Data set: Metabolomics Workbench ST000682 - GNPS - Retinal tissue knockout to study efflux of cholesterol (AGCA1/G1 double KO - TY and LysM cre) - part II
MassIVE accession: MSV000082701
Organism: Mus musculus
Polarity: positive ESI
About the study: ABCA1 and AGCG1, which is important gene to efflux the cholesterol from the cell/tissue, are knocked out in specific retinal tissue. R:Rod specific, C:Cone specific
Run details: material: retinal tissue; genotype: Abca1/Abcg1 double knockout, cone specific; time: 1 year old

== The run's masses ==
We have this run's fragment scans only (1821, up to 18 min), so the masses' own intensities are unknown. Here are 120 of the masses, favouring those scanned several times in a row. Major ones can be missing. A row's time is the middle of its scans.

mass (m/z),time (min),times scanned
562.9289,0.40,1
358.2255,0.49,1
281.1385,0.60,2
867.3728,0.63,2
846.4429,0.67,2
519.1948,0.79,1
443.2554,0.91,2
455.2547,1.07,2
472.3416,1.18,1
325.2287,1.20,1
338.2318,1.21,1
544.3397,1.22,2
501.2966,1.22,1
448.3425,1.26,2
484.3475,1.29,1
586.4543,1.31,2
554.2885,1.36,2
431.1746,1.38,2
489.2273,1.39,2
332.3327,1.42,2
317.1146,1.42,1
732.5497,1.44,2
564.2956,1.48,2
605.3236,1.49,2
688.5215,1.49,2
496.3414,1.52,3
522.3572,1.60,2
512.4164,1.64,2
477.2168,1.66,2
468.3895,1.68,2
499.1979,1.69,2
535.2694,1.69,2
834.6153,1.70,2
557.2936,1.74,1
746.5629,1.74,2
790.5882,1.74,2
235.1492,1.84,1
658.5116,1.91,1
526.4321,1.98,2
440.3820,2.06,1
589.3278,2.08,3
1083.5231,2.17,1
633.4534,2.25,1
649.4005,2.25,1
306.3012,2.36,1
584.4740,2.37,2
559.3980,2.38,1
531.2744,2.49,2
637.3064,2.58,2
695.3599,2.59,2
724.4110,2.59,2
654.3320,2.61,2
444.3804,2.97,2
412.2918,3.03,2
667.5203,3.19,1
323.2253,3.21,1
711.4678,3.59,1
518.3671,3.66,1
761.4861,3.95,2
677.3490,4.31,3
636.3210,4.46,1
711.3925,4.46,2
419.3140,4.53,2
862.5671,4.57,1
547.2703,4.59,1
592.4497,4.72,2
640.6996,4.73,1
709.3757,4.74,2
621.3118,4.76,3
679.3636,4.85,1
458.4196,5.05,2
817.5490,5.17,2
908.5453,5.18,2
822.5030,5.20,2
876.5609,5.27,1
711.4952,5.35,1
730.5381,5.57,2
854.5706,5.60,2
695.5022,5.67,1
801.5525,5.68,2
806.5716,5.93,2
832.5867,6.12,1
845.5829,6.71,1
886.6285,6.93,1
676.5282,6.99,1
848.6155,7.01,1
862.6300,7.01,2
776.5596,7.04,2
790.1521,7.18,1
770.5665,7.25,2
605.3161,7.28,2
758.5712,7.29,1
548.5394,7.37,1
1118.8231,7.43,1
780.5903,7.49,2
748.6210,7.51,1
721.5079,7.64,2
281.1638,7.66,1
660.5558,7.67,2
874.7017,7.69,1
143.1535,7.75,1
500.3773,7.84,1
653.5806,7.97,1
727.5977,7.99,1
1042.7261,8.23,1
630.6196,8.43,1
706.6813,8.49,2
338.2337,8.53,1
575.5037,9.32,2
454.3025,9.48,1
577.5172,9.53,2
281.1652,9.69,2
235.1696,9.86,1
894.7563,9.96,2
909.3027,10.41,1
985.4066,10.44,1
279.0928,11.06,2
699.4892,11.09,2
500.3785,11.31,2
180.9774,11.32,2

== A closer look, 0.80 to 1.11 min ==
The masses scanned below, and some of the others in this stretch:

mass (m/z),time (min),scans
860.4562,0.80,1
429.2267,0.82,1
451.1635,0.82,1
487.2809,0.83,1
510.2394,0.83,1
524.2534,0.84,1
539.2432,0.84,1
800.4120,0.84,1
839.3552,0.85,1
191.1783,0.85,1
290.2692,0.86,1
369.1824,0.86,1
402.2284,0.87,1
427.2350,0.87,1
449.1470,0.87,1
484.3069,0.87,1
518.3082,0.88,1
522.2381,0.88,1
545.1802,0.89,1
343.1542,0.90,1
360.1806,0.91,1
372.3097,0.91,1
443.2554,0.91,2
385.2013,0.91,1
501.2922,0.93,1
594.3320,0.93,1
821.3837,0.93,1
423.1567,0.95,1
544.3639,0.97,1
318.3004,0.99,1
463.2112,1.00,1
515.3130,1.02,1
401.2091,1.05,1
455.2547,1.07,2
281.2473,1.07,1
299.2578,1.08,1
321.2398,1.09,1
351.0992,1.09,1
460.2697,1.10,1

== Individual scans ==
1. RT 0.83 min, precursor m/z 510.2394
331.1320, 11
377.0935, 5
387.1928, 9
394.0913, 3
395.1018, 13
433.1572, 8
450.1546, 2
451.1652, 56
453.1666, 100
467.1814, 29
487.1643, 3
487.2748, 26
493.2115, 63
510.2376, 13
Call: Losses from the precursor: NH3 to 493.2115, C3H9N to 451.1652. Formula candidates: C31H32N3O4+ 0.79. Under C31H32N3O4+: peaks explained: 493.2115 C31H29N2O4+, 451.1652 C28H23N2O4+, 433.1572 C28H21N2O3+, 395.1018 C24H15N2O4+, 331.1320 C22H19O3+.

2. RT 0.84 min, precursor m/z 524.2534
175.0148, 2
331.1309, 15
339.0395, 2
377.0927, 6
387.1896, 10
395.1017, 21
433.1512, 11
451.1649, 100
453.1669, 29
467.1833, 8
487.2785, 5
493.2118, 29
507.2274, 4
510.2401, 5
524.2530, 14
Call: Losses from the precursor: CH5N to 493.2118.

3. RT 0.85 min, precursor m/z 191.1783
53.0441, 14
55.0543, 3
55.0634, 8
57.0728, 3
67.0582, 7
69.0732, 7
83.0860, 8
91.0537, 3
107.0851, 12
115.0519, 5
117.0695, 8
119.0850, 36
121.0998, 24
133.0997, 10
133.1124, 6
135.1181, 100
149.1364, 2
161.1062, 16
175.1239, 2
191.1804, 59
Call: The ion is C14H23+. A better scan would help confirm this.

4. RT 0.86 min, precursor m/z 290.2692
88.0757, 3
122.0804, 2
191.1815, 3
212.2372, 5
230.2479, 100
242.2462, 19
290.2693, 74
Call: Ion formula probably C16H36NO3+. (p = 0.88).
Possible structures for C16H36NO3 [M]+ (probability): dodecyl-hydroxy-bis(2-hydroxyethyl)azanium, CCCCCCCCCCCC[N+](O)(CCO)CCO 0.07; CCCCCCCCCCCC[N+](CO)(CO)CCO (in silico) 0.06; something else 0.87
Assigned peaks: 290.2693 C16H36NO3+ (precursor); 230.2479 C14H32NO+ loss of C2H4O2; 212.2372 C14H30N+ loss of C2H6O3

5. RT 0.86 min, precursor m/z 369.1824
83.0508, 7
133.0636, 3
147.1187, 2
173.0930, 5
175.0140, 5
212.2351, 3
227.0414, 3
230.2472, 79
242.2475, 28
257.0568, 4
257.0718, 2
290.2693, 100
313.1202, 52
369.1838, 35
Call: Ion formula probably C21H25N2O4+. A better scan would help confirm this. Some main peaks are unassigned, so the spectrum may be mixed.

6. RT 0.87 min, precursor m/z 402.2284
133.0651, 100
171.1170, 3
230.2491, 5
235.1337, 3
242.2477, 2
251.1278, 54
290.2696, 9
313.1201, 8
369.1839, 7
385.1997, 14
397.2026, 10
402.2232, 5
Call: Ion formula probably C23H32NO5+. (p = 0.67).
Assigned peaks: 402.2232 C23H32NO5+ (precursor); 385.1997 C23H29O5+ loss of NH3; 251.1278 C14H19O4+; 133.0651 C9H9O+

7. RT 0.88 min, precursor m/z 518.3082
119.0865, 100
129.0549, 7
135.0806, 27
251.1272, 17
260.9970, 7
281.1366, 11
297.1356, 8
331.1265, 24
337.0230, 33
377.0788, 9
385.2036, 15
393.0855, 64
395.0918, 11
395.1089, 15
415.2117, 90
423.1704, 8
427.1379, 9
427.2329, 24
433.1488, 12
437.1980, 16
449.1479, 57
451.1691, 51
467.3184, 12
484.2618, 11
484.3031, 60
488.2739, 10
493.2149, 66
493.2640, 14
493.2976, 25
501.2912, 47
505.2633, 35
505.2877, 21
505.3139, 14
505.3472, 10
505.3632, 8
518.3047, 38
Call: Fragments with one fitting formula: 135.0806 C9H11O+, 129.0549 C6H9O3+, 119.0865 C9H11+.

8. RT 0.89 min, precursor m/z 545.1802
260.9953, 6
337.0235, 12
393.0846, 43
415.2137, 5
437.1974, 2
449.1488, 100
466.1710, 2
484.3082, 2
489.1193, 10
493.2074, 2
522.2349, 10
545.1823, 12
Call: Formula candidates: C23H33N2O11S+ 0.13.

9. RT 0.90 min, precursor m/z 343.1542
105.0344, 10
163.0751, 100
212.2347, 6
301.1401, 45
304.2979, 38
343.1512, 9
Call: [M+H]+ of C20H22O5, probably Di(propylene glycol) dibenzoate, CC(COCC(C)OC(=O)c1ccccc1)OC(=O)c1ccccc1. (p = 0.82).
Possible structures for C20H22O5 [M+H]+ (probability): Di(propylene glycol) dibenzoate, CC(COCC(C)OC(=O)c1ccccc1)OC(=O)c1ccccc1 0.82; something else 0.18
Assigned peaks: 343.1512 C20H23O5+ (precursor); 163.0751 C10H11O2+; 105.0344 C7H5O+ benzoyl

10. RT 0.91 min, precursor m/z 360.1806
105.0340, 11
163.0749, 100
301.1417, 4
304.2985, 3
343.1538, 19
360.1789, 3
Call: Appears at about the same time as scan 9, and together they fit one molecule, C20H22O5, as [M+H]+ there and [M+NH4]+ here. [M+NH4]+ of C20H22O5; a weak lead is Di(propylene glycol) dibenzoate, CC(COCC(C)OC(=O)c1ccccc1)OC(=O)c1ccccc1 or something close to it. (p = 0.58).
Possible structures for C20H22O5 [M+NH4]+ (probability): Di(propylene glycol) dibenzoate, CC(COCC(C)OC(=O)c1ccccc1)OC(=O)c1ccccc1 0.40; 3-(3-benzoyloxypropoxy)propyl benzoate, O=C(OCCCOCCCOC(=O)c1ccccc1)c1ccccc1 0.08; 2-(2-benzoyloxypropoxy)propyl benzoate, CC(COC(=O)c1ccccc1)OCC(C)OC(=O)c1ccccc1 0.04; 2-(1-benzoyloxypropan-2-yloxy)propyl benzoate, CC(COC(=O)c1ccccc1)OC(C)COC(=O)c1ccccc1 0.03; something else 0.45
Assigned peaks: 360.1789 C20H26NO5+ (precursor); 343.1538 C20H23O5+ loss of NH3; 301.1417 C18H21O4+ loss of C2H5NO; 163.0749 C10H11O2+; 105.0340 C7H5O+

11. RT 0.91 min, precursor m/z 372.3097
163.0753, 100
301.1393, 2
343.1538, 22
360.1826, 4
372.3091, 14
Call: Formula candidates: C21H42NO4+ 0.48.

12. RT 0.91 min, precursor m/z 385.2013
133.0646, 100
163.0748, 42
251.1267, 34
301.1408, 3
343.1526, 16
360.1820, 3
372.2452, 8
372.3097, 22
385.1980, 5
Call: C23H29O5+; most likely C23H28O5 as [M+H]+. No structure assigned. A better scan would help confirm this. (p = 0.77).
Assigned peaks: 385.1980 C23H29O5+ (precursor); 343.1526 C20H23O5+ loss of C3H6; 251.1267 C14H19O4+; 163.0748 C10H11O2+; 133.0646 C9H9O+

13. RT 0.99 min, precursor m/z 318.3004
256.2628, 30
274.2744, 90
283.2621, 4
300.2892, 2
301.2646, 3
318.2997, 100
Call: The ion is C18H40NO3+. (p = 1.00).
Assigned peaks: 318.2997 C18H40NO3+ (precursor); 283.2621 C18H35O2+ loss of H2O + NH3; 274.2744 C16H36NO2+ loss of C2H4O; 256.2628 C16H34NO+ loss of C2H6O2

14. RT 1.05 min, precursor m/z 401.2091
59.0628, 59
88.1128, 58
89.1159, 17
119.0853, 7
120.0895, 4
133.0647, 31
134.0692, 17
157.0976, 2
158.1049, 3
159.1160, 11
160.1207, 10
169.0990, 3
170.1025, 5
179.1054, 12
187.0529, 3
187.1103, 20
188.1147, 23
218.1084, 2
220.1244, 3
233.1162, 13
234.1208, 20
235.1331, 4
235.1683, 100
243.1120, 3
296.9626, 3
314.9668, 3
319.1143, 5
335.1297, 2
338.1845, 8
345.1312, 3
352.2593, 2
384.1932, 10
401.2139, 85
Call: Fragments with one fitting formula: 159.1160 C12H15+, 119.0853 C9H11+, 88.1128 C5H14N+.

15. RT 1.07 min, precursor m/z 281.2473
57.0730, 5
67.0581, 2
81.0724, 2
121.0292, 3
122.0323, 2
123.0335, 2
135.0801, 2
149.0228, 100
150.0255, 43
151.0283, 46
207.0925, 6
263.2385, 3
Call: Ion formula probably C18H33O2+. Another ion of the same compound would help confirm this. Some main peaks are unassigned, so the spectrum may be mixed.

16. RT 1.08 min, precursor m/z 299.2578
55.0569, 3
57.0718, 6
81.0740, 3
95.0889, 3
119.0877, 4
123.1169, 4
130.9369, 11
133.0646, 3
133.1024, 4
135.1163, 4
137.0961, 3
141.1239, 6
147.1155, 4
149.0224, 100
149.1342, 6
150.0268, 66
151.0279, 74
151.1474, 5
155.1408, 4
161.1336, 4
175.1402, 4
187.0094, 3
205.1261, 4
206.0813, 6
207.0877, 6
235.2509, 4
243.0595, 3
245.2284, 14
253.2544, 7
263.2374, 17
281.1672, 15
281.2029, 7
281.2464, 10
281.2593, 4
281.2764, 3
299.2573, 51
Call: C18H35O3+; most likely C18H34O3 as [M+H]+. No structure assigned.

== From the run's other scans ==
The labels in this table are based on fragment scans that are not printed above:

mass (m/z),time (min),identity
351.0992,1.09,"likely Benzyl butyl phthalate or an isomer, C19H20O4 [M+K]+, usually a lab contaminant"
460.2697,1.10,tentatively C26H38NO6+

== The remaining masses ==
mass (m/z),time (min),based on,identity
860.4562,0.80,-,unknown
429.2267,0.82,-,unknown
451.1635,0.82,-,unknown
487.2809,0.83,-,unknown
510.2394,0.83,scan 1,unknown
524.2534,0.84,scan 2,unknown
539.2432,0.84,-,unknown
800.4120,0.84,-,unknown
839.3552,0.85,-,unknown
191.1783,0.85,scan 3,probably C14H23+
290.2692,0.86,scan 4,tentatively C16H36NO3+
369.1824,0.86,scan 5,tentatively C21H25N2O4+ (the spectrum may be mixed)
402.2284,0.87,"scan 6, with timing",probably [M+NH4]+ of the molecule that gives 385.2013 (C23H28O5)
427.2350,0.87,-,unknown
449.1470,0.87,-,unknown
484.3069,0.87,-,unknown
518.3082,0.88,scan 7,unknown
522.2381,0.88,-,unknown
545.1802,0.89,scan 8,unknown
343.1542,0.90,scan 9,"likely Di(propylene glycol) dibenzoate, C20H22O5 [M+H]+, usually a lab contaminant"
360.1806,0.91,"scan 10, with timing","probably [M+NH4]+ of the molecule that gives 343.1542 (likely Di(propylene glycol) dibenzoate), usually a lab contaminant"
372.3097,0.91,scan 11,unknown
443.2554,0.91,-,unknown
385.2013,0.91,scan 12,probably C23H28O5 [M+H]+
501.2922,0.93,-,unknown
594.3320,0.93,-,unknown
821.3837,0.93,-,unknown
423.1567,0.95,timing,probably [M+K]+ of the molecule that gives 385.2013 (C23H28O5)
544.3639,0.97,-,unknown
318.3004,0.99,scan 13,C18H40NO3+
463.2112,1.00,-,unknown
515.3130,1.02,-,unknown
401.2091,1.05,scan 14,unknown
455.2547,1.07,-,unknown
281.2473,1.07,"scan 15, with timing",probably [M+H-H2O]+ of the molecule that gives 299.2578 (C18H34O3)
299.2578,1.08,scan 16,probably C18H34O3 [M+H]+
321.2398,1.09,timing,probably [M+Na]+ of the molecule that gives 299.2578 (C18H34O3)

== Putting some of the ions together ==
- At 0.90 min, 2 masses probably come from one molecule, likely Di(propylene glycol) dibenzoate (C20H22O5), usually a lab contaminant: 343.1542 [M+H]+ and 360.1806 [M+NH4]+.
- At 0.91 min, 3 masses probably come from one molecule, C23H28O5: 385.2013 [M+H]+, 402.2284 [M+NH4]+ and 423.1567 [M+K]+.
- At 1.08 min, 3 masses probably come from one molecule, C18H34O3: 299.2578 [M+H]+, 321.2398 [M+Na]+ and 281.2473 [M+H-H2O]+.